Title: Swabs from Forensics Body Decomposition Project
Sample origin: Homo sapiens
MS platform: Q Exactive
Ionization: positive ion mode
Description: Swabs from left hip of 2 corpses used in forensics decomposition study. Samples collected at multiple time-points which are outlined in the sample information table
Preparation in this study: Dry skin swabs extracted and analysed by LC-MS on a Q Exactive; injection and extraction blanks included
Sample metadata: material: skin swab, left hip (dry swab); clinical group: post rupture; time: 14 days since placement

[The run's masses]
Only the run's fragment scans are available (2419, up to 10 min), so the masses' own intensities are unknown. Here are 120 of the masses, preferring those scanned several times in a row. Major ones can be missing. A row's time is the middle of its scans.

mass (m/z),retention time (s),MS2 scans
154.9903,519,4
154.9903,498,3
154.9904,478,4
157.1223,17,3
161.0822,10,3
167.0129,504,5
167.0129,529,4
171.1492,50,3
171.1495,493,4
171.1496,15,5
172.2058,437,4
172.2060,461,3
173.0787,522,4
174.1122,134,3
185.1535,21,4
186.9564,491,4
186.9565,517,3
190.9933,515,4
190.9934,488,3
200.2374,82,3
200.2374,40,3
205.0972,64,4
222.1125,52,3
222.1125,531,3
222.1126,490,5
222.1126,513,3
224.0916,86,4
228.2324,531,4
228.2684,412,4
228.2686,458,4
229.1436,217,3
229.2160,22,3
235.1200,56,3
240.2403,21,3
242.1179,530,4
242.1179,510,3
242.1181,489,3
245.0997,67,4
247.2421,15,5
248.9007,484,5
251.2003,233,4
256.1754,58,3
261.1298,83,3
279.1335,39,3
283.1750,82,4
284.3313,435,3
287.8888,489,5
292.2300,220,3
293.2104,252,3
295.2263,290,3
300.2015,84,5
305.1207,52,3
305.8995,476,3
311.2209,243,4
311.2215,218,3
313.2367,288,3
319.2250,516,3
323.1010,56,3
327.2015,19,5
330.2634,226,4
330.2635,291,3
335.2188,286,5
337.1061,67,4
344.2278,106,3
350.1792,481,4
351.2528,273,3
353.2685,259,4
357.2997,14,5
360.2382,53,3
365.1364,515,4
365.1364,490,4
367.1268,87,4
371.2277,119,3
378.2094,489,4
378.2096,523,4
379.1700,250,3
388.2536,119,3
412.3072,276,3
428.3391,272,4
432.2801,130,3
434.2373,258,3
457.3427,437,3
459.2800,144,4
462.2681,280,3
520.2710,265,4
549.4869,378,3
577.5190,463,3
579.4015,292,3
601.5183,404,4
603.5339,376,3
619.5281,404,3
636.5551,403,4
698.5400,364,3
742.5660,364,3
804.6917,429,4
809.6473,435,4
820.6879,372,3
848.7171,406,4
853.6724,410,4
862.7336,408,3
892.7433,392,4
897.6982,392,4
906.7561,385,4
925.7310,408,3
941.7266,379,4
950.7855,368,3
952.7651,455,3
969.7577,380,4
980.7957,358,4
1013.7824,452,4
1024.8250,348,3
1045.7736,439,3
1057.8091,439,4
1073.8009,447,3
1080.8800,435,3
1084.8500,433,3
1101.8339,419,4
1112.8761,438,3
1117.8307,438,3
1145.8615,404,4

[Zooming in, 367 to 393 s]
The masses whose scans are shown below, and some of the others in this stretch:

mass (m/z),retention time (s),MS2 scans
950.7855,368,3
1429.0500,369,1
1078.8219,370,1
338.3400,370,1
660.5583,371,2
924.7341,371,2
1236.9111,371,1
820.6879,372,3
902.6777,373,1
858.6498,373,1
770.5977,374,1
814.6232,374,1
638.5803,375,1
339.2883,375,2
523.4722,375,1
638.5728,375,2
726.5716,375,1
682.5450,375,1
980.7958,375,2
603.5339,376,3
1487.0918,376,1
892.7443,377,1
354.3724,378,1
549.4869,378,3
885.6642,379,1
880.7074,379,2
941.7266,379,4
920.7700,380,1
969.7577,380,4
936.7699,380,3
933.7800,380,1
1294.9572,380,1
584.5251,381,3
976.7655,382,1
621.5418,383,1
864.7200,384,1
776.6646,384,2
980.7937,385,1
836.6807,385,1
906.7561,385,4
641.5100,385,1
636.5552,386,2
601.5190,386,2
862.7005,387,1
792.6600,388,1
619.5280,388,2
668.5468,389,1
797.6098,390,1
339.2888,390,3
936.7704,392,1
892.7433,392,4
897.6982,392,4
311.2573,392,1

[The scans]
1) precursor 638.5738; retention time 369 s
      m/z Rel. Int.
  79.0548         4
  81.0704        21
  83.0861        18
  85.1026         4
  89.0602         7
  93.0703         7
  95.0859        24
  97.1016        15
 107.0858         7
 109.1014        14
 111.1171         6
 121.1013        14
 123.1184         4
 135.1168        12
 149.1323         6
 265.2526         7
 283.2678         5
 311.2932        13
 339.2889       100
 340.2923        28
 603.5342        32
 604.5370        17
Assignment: diacylglycerol; DG 18:1_18:1; C39H72O5; [M+NH4]+.
Fragment ions: 81.0704: C6H9+; 83.0861: C6H11+; 93.0703: C7H9+; 95.0859: C7H11+; 97.1016: C7H13+; 107.0858: C8H11+; 109.1014: C8H13+; 111.1171: C8H15+; 135.1168: C10H15+; 149.1323: C11H17+; 265.2526: C18H33O+; 339.2889: C21H39O3+; 603.5342: C39H71O4+

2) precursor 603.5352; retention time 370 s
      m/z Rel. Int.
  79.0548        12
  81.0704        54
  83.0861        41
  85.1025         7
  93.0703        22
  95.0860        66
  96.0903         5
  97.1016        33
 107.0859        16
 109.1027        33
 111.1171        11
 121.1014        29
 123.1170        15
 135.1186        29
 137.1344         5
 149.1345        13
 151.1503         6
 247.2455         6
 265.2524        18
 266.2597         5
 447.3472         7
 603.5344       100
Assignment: Comes out with scan 1, and together they fit one molecule, C39H72O5, as [M+NH4]+ there and [M+H-H2O]+ here. The ion is then C39H71O4+.
Fragment ions: 79.0548: C6H7+; 81.0704: C6H9+; 83.0861: C6H11+; 93.0703: C7H9+; 95.0860: C7H11+; 97.1016: C7H13+; 107.0859: C8H11+; 111.1171: C8H15+; 123.1170: C9H15+; 265.2524: C18H33O+; 447.3472: C28H47O4+; 603.5344: precursor

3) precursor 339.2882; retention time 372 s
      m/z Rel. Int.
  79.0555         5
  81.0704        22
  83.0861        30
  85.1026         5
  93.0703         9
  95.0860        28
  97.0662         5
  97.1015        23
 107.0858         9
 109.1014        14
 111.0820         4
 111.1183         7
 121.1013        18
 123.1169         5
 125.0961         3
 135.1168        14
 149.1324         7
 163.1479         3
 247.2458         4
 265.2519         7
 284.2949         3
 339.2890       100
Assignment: Ion formula C21H39O3+; adduct and structure open. (p = 1.00). Likely class: Glycerolipids. Possibly formed in the source.
Fragment ions: 81.0704: C6H9+; 83.0861: C6H11+; 93.0703: C7H9+; 95.0860: C7H11+; 97.1015: C7H13+; 107.0858: C8H11+; 109.1014: C8H13+; 123.1169: C9H15+; 125.0961: C8H13O+; 135.1168: C10H15+; 149.1324: C11H17+; 163.1479: C12H19+; 265.2519: C18H33O+; 339.2890: precursor

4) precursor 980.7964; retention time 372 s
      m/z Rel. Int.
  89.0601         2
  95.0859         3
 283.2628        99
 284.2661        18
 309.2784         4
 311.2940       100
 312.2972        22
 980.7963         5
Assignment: [M+NH4]+ of C54H106O13; a weak lead is CCCCCCCCCCCCCCCCCC(=O)OCCOCCOCCOCCOCCOCCOCCOCCOCCOCCOC(=O)CCCCCCCCCCCCCCC or something close to it. (p = 0.60). Likely class: Glycerolipids.
Fragment ions: 283.2628: C18H35O2+; 311.2940: C20H39O2+; 980.7963: precursor

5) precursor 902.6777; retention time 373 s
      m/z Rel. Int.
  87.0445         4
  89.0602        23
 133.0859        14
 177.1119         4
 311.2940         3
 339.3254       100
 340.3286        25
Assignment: [M+NH4]+ of C46H92O15; a weak lead is CCCCCCCCCCCCCCCCCCCC(=O)OCCOCCOCCOCCOCCOCCOCCOCCOCCOCCOCCOCCOCCO or something close to it. (p = 0.68).
Fragment ions: 89.0602: C4H9O2+; 177.1119: C8H17O4+; 339.3254: C22H43O2+

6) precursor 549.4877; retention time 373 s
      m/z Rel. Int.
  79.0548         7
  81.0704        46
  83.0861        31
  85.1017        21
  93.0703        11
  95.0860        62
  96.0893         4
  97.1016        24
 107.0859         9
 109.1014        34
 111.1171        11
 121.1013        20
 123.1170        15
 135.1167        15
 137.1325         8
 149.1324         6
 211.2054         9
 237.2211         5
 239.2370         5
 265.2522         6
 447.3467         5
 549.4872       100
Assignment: Ion formula C35H65O4+; adduct and structure open. (p = 1.00). Likely class: Glycerolipids.
Fragment ions: 79.0548: C6H7+; 81.0704: C6H9+; 83.0861: C6H11+; 85.1017: C6H13+; 93.0703: C7H9+; 95.0860: C7H11+; 97.1016: C7H13+; 107.0859: C8H11+; 109.1014: C8H13+; 111.1171: C8H15+; 123.1170: C9H15+; 135.1167: C10H15+; 137.1325: C10H17+; 149.1324: C11H17+; 211.2054: C14H27O+; 237.2211: C16H29O+; 239.2370: C16H31O+; 265.2522: C18H33O+; 549.4872: precursor

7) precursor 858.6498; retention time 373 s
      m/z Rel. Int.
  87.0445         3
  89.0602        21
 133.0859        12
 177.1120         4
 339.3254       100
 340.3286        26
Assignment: Likely formula C44H88O14 ([M+NH4]+, ion C44H92NO14+). (p = 0.88).
Structure candidates for C44H88O14 [M+NH4]+, most likely first: CCCCCCCCCCCCCCCCCCCC(=O)OCCOCCOCCOCCOCCOCCOCCOCCOCCOCCOCCOCCO (in silico): 0.18; CCCCCCCCC=CCCCCCCCCOCCOCCOCCOCCOCCOCCOCCOCCOCCOCCOCCOCCOCCO (in silico): 0.03; something else: 0.79
Fragment ions: 89.0602: C4H9O2+; 339.3254: C22H43O2+

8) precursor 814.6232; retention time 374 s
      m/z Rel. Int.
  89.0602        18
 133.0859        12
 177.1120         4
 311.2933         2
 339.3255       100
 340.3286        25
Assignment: Likely formula C42H84O13 ([M+NH4]+, ion C42H88NO13+). (p = 0.84).
Structure candidates for C42H84O13 [M+NH4]+, most likely first: CCCCCCCCCCCCCCCCCCCC(=O)OCCOCCOCCOCCOCCOCCOCCOCCOCCOCCOCCO (in silico): 0.19; something else: 0.81
Fragment ions: 89.0602: C4H9O2+; 339.3255: C22H43O2+

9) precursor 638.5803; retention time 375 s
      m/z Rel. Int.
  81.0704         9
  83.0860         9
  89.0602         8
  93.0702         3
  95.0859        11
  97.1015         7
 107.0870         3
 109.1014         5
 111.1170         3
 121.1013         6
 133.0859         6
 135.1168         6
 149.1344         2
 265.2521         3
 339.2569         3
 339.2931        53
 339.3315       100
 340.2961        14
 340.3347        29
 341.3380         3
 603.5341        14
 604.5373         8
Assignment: Low-mass fragments fit 135.1168 C10H15+, 109.1014 C8H13+, 97.1015 C7H13+, 95.0859 C7H11+, 89.0602 C4H9O2+, 83.0860 C6H11+, 81.0704 C6H9+.

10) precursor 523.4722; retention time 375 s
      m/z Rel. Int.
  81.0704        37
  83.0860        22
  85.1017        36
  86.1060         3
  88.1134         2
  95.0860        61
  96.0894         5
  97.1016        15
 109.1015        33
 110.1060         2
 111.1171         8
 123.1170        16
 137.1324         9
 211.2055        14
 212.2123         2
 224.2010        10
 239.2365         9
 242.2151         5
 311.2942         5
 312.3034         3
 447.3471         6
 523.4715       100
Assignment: Best ion formula, uncertain: C33H63O4+. (p = 0.66).
Fragment ions: 81.0704: C6H9+; 83.0860: C6H11+; 85.1017: C6H13+; 95.0860: C7H11+; 97.1016: C7H13+; 109.1015: C8H13+; 111.1171: C8H15+; 123.1170: C9H15+; 137.1324: C10H17+; 211.2055: C14H27O+; 239.2365: C16H31O+; 311.2942: C20H39O2+; 523.4715: precursor

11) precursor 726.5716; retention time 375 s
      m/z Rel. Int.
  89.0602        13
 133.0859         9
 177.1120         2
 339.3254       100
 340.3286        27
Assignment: Likely formula C38H76O11 ([M+NH4]+, ion C38H80NO11+). (p = 0.77).
Structure candidates for C38H76O11 [M+NH4]+, most likely first: CCCCCCCCC=CCCCCCCCCOCCOCCOCCOCCOCCOCCOCCOCCOCCOCCO: 0.23; CCCCCCCCCCCCCCCCCCCC(=O)OCCOCCOCCOCCOCCOCCOCCOCCOCCO (in silico): 0.11; something else: 0.66
Fragment ions: 339.3254: C22H43O2+

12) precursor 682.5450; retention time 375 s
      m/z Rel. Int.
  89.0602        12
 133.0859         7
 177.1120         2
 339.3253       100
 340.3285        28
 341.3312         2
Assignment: Likely formula C36H72O10 ([M+NH4]+, ion C36H76NO10+). (p = 0.87).
Structure candidates for C36H72O10 [M+NH4]+, most likely first: CCCCCCCCCCCCCCCCCCCC(=O)OCCOCCOCCOCCOCCOCCOCCOCCO (in silico): 0.18; CCCCCCCCC=CCCCCCCCCOCCOCCOCCOCCOCCOCCOCCOCCOCCO: 0.05; something else: 0.77
Fragment ions: 339.3253: C22H43O2+

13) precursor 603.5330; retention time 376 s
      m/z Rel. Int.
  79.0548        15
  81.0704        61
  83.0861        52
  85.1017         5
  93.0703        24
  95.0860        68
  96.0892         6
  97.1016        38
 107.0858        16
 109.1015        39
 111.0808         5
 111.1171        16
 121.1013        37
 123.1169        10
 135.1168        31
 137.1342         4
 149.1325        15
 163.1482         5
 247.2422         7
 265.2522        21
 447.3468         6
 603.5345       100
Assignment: Comes out with scan 1, and together they fit one molecule, C39H72O5, as [M+NH4]+ there and [M+H-H2O]+ here. The ion is then C39H71O4+.
Fragment ions: 79.0548: C6H7+; 81.0704: C6H9+; 83.0861: C6H11+; 85.1017: C6H13+; 93.0703: C7H9+; 95.0860: C7H11+; 97.1016: C7H13+; 107.0858: C8H11+; 109.1015: C8H13+; 111.0808: C7H11O+; 111.1171: C8H15+; 123.1169: C9H15+; 135.1168: C10H15+; 149.1325: C11H17+; 163.1482: C12H19+; 247.2422: C18H31+; 265.2522: C18H33O+; 447.3468: C28H47O4+; 603.5345: precursor

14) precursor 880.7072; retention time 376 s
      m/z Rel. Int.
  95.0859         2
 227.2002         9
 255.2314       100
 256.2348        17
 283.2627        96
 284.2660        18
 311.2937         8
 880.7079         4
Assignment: [M+NH4]+ of C48H94O12; a weak lead is CCCCCCCCCCCCCCCCCC(=O)OCCOCCOCCOCCOCCOCCOCCOCCOCCOC(=O)CCCCCCCCCCC or something close to it. (p = 0.51).
Fragment ions: 227.2002: C14H27O2+; 255.2314: C16H31O2+; 283.2627: C18H35O2+; 311.2937: C20H39O2+; 880.7079: precursor

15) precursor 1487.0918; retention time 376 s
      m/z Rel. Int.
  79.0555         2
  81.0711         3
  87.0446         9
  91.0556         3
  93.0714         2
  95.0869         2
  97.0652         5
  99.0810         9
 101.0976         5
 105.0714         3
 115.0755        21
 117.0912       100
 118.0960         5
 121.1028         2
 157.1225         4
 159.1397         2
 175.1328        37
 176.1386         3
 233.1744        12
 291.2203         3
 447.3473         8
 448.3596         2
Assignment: Likely formula C75H152O26 ([M+NH4]+, ion C75H156NO26+). (p = 0.80).
Structure candidates for C75H152O26 [M+NH4]+, most likely first: CC(O)COC(C)COC(C)COC(C)COC(C)COC(C)COC(C)COC(C)COC(C)COC(C)COC(C)COC(C)COC(C)COC(C)COC(C)COC(C)COC(C)COC(C)COC(C)COC(C)COC(C)COC(C)COC(C)COC(C)COC(C)CO: 0.49; something else: 0.51
Fragment ions: 87.0446: C4H7O2+; 97.0652: C6H9O+; 99.0810: C6H11O+; 115.0755: C6H11O2+; 117.0912: C6H13O2+; 175.1328: C9H19O3+; 233.1744: C12H25O4+; 447.3473: C28H47O4+

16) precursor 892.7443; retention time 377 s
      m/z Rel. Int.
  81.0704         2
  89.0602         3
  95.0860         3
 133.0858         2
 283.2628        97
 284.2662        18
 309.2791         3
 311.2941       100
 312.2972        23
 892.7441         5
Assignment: [M+NH4]+ of C50H98O11; probably CCCCCCCCCCCCCCCCCC(=O)OCCOCCOCCOCCOCCOCCOCCOCCOC(=O)CCCCCCCCCCCCCCC or a near isomer. (p = 0.75). Likely class: Glycerolipids.
Fragment ions: 283.2628: C18H35O2+; 311.2941: C20H39O2+; 892.7441: precursor

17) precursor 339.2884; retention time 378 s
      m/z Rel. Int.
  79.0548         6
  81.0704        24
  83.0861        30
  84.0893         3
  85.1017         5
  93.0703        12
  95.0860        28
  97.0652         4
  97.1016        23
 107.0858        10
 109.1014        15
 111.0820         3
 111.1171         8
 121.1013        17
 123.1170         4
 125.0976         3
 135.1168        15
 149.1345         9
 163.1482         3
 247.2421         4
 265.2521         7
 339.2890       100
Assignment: Ion formula C21H39O3+; adduct and structure open. (p = 1.00). Likely class: Glycerolipids. Possibly formed in the source.
Fragment ions: 79.0548: C6H7+; 81.0704: C6H9+; 83.0861: C6H11+; 85.1017: C6H13+; 93.0703: C7H9+; 95.0860: C7H11+; 97.0652: C6H9O+; 97.1016: C7H13+; 107.0858: C8H11+; 109.1014: C8H13+; 111.1171: C8H15+; 123.1170: C9H15+; 135.1168: C10H15+; 163.1482: C12H19+; 247.2421: C18H31+; 265.2521: C18H33O+; 339.2890: precursor

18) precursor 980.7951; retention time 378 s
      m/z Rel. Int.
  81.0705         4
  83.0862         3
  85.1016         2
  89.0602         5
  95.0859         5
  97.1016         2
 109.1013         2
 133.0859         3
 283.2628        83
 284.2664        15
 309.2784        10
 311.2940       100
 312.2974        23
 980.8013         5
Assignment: [M+NH4]+ of C54H106O13; a weak lead is CCCCCCCCCCCCCCCCCC(=O)OCCOCCOCCOCCOCCOCCOCCOCCOCCOCCOC(=O)CCCCCCCCCCCCCCC or something close to it. (p = 0.60). Likely class: Glycerolipids.
Fragment ions: 95.0859: C7H11+; 283.2628: C18H35O2+; 309.2784: C20H37O2+; 311.2940: C20H39O2+; 980.8013: precursor

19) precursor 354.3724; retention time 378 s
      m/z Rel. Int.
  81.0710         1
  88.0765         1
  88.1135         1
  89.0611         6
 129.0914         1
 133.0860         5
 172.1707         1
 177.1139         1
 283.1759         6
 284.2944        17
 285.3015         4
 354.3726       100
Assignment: [M+H]+ of C23H47NO; probably amylamine-C18:0, CCCCCCCCCCCCCCCCCC(=O)NCCCCC or a near isomer.

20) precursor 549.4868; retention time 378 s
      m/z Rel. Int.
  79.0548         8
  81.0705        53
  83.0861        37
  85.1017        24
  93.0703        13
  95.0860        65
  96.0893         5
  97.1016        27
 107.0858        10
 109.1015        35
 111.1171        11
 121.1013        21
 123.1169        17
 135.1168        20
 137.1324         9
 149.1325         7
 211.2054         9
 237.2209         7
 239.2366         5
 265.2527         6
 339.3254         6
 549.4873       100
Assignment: Ion formula C35H65O4+; adduct and structure open. (p = 1.00). Likely class: Glycerolipids.
Fragment ions: 79.0548: C6H7+; 81.0705: C6H9+; 83.0861: C6H11+; 85.1017: C6H13+; 93.0703: C7H9+; 95.0860: C7H11+; 97.1016: C7H13+; 107.0858: C8H11+; 109.1015: C8H13+; 111.1171: C8H15+; 123.1169: C9H15+; 135.1168: C10H15+; 137.1324: C10H17+; 149.1325: C11H17+; 211.2054: C14H27O+; 237.2209: C16H29O+; 239.2366: C16H31O+; 265.2527: C18H33O+; 339.3254: C22H43O2+; 549.4873: precursor

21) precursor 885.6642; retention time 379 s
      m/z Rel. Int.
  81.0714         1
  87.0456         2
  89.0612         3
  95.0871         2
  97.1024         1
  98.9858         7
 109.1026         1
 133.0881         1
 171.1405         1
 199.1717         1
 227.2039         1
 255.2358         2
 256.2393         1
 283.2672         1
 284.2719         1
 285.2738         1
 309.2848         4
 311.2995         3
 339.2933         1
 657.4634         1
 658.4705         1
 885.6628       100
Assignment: Comes out with scan 14, and together they fit one molecule, C48H94O12, as [M+NH4]+ there and [M+Na]+ here. That would make the ion C48H94NaO12+.

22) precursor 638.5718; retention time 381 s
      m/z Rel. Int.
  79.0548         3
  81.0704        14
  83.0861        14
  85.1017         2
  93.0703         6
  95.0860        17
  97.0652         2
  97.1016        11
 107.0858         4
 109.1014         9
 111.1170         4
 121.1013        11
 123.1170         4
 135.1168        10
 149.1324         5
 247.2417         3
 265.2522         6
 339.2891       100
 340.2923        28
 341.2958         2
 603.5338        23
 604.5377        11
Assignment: diacylglycerol; DG 18:1_18:1; C39H72O5; [M+NH4]+.
Fragment ions: 81.0704: C6H9+; 83.0861: C6H11+; 93.0703: C7H9+; 95.0860: C7H11+; 97.1016: C7H13+; 107.0858: C8H11+; 109.1014: C8H13+; 111.1170: C8H15+; 135.1168: C10H15+; 149.1324: C11H17+; 265.2522: C18H33O+; 339.2891: C21H39O3+; 603.5338: C39H71O4+

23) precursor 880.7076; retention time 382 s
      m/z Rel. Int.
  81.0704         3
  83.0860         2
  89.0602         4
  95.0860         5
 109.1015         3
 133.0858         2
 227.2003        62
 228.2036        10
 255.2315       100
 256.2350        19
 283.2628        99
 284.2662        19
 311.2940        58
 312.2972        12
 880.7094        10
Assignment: [M+NH4]+ of C48H94O12; a weak lead is CCCCCCCCCCCCCCCCCC(=O)OCCOCCOCCOCCOCCOCCOCCOCCOCCOC(=O)CCCCCCCCCCC or something close to it. (p = 0.53).
Fragment ions: 95.0860: C7H11+; 227.2003: C14H27O2+; 255.2315: C16H31O2+; 283.2628: C18H35O2+; 311.2940: C20H39O2+; 880.7094: precursor

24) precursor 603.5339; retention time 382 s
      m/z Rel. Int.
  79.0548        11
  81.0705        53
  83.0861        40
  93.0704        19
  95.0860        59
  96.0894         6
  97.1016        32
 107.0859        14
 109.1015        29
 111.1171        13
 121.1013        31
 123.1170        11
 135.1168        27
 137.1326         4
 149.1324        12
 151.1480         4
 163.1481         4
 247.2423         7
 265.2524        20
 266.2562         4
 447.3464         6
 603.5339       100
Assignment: This mass peaks at the same time as that of scan 1, and together they fit one molecule, C39H72O5, as [M+NH4]+ there and [M+H-H2O]+ here. That would make the ion C39H71O4+.
Fragment ions: 79.0548: C6H7+; 81.0705: C6H9+; 83.0861: C6H11+; 93.0704: C7H9+; 95.0860: C7H11+; 97.1016: C7H13+; 107.0859: C8H11+; 109.1015: C8H13+; 111.1171: C8H15+; 123.1170: C9H15+; 135.1168: C10H15+; 137.1326: C10H17+; 149.1324: C11H17+; 151.1480: C11H19+; 163.1481: C12H19+; 247.2423: C18H31+; 265.2524: C18H33O+; 447.3464: C28H47O4+; 603.5339: precursor

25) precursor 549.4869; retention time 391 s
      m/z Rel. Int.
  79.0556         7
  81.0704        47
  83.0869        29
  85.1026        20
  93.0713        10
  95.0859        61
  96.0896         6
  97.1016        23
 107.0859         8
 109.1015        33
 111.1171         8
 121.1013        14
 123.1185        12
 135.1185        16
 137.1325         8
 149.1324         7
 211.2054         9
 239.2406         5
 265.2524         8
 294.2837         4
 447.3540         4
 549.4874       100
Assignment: Likely formula C35H66O5 ([M+H-H2O]+, ion C35H65O4+). (p = 0.91). Likely class: Glycerolipids.
Fragment ions: 81.0704: C6H9+; 95.0859: C7H11+; 97.1016: C7H13+; 107.0859: C8H11+; 109.1015: C8H13+; 111.1171: C8H15+; 137.1325: C10H17+; 149.1324: C11H17+; 211.2054: C14H27O+; 265.2524: C18H33O+; 549.4874: precursor

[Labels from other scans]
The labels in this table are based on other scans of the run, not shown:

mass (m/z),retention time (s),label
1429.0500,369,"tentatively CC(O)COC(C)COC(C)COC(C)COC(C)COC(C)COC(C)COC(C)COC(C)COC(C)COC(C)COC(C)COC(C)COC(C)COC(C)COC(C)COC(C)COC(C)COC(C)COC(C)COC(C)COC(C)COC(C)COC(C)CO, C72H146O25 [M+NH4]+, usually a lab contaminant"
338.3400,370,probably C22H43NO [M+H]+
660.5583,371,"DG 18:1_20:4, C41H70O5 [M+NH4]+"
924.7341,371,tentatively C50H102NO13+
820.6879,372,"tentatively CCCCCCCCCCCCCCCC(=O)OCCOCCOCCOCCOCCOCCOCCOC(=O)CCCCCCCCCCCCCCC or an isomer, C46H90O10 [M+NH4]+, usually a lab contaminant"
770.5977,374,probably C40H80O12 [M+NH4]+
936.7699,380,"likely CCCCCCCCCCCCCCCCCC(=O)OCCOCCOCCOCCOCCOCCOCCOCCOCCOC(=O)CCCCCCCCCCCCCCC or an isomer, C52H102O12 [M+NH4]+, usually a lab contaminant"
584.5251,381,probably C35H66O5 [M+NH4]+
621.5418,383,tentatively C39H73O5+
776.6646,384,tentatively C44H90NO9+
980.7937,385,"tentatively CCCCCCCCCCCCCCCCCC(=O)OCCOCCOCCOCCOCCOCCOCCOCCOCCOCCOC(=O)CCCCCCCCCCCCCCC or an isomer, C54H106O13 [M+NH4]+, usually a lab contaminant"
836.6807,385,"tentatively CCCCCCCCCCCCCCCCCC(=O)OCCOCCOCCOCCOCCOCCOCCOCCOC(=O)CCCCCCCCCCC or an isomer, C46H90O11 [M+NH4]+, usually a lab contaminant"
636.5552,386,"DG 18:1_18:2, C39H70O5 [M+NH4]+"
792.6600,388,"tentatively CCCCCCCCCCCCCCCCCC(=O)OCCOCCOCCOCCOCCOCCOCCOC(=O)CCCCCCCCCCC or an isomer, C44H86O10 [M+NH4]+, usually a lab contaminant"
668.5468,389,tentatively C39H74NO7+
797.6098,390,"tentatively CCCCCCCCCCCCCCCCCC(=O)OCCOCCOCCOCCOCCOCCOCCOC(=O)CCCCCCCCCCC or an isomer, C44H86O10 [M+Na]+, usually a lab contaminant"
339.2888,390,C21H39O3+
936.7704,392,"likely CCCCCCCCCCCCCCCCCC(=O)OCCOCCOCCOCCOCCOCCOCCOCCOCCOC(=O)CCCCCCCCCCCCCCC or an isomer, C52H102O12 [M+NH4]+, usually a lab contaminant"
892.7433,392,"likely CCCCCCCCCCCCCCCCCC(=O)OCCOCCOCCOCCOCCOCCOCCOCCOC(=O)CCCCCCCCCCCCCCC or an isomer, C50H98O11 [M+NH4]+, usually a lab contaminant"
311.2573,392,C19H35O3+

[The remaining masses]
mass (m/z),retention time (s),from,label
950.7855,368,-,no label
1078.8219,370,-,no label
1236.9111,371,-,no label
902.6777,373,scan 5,"tentatively CCCCCCCCCCCCCCCCCCCC(=O)OCCOCCOCCOCCOCCOCCOCCOCCOCCOCCOCCOCCOCCO or an isomer, C46H92O15 [M+NH4]+, usually a lab contaminant"
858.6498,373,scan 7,probably C44H88O14 [M+NH4]+
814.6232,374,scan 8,probably C42H84O13 [M+NH4]+
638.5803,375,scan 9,no label
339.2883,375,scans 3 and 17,C21H39O3+
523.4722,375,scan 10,tentatively C33H63O4+
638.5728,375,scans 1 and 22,"DG 18:1_18:1, C39H72O5 [M+NH4]+"
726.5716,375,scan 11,probably C38H76O11 [M+NH4]+
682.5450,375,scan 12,probably C36H72O10 [M+NH4]+
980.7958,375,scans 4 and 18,"tentatively CCCCCCCCCCCCCCCCCC(=O)OCCOCCOCCOCCOCCOCCOCCOCCOCCOCCOC(=O)CCCCCCCCCCCCCCC or an isomer, C54H106O13 [M+NH4]+, usually a lab contaminant"
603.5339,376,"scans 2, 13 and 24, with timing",probably [M+H-H2O]+ of the molecule that gives 638.5728 (DG 18:1_18:1)
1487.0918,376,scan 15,probably C75H152O26 [M+NH4]+
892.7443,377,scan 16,"likely CCCCCCCCCCCCCCCCCC(=O)OCCOCCOCCOCCOCCOCCOCCOCCOC(=O)CCCCCCCCCCCCCCC or an isomer, C50H98O11 [M+NH4]+, usually a lab contaminant"
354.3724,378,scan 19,"likely amylamine-C18:0 or an isomer, C23H47NO [M+H]+"
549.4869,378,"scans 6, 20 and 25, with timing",probably [M+H-H2O]+ of the molecule that gives 584.5251 (C35H66O5)
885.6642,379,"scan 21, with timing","probably [M+Na]+ of the molecule that gives 880.7074 (C48H94O12), usually a lab contaminant"
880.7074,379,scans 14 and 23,"tentatively CCCCCCCCCCCCCCCCCC(=O)OCCOCCOCCOCCOCCOCCOCCOCCOCCOC(=O)CCCCCCCCCCC or an isomer, C48H94O12 [M+NH4]+, usually a lab contaminant"
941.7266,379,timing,"probably [M+Na]+ of the molecule that gives 936.7699 (C52H102O12), usually a lab contaminant"
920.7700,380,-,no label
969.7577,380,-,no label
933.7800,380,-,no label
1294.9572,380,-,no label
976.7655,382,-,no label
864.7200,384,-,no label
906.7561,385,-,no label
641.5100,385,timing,probably [M+Na]+ of the molecule that gives 636.5552 (DG 18:1_18:2)
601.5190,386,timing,probably [M+H-H2O]+ of the molecule that gives 636.5552 (DG 18:1_18:2)
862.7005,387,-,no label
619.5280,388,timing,probably [M+H]+ of the molecule that gives 636.5552 (DG 18:1_18:2)
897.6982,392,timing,"probably [M+Na]+ of the molecule that gives 892.7433 (C50H98O11), usually a lab contaminant"

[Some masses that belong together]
- At 375 s, 2 masses probably come from one molecule, DG 18:1_18:1 (C39H72O5): 638.5728 [M+NH4]+ and 603.5339 [M+H-H2O]+.
- At 379 s, 2 masses probably come from one molecule, tentatively CCCCCCCCCCCCCCCCCC(=O)OCCOCCOCCOCCOCCOCCOCCOCCOCCOC(=O)CCCCCCCCCCC or an isomer (C48H94O12), usually a lab contaminant: 880.7074 [M+NH4]+ and 885.6642 [M+Na]+.
- At 380 s, 2 masses probably come from one molecule, likely CCCCCCCCCCCCCCCCCC(=O)OCCOCCOCCOCCOCCOCCOCCOCCOCCOC(=O)CCCCCCCCCCCCCCC or an isomer (C52H102O12), usually a lab contaminant: 936.7699 [M+NH4]+ and 941.7266 [M+Na]+.
- At 381 s, 2 masses probably come from one molecule, C35H66O5: 584.5251 [M+NH4]+ and 549.4869 [M+H-H2O]+.
- At 386 s, 4 masses probably come from one molecule, DG 18:1_18:2 (C39H70O5): 636.5552 [M+NH4]+, 619.5280 [M+H]+, 641.5100 [M+Na]+ and 601.5190 [M+H-H2O]+.
- At 392 s, 2 masses probably come from one molecule, likely CCCCCCCCCCCCCCCCCC(=O)OCCOCCOCCOCCOCCOCCOCCOCCOC(=O)CCCCCCCCCCCCCCC or an isomer (C50H98O11), usually a lab contaminant: 892.7433 [M+NH4]+ and 897.6982 [M+Na]+.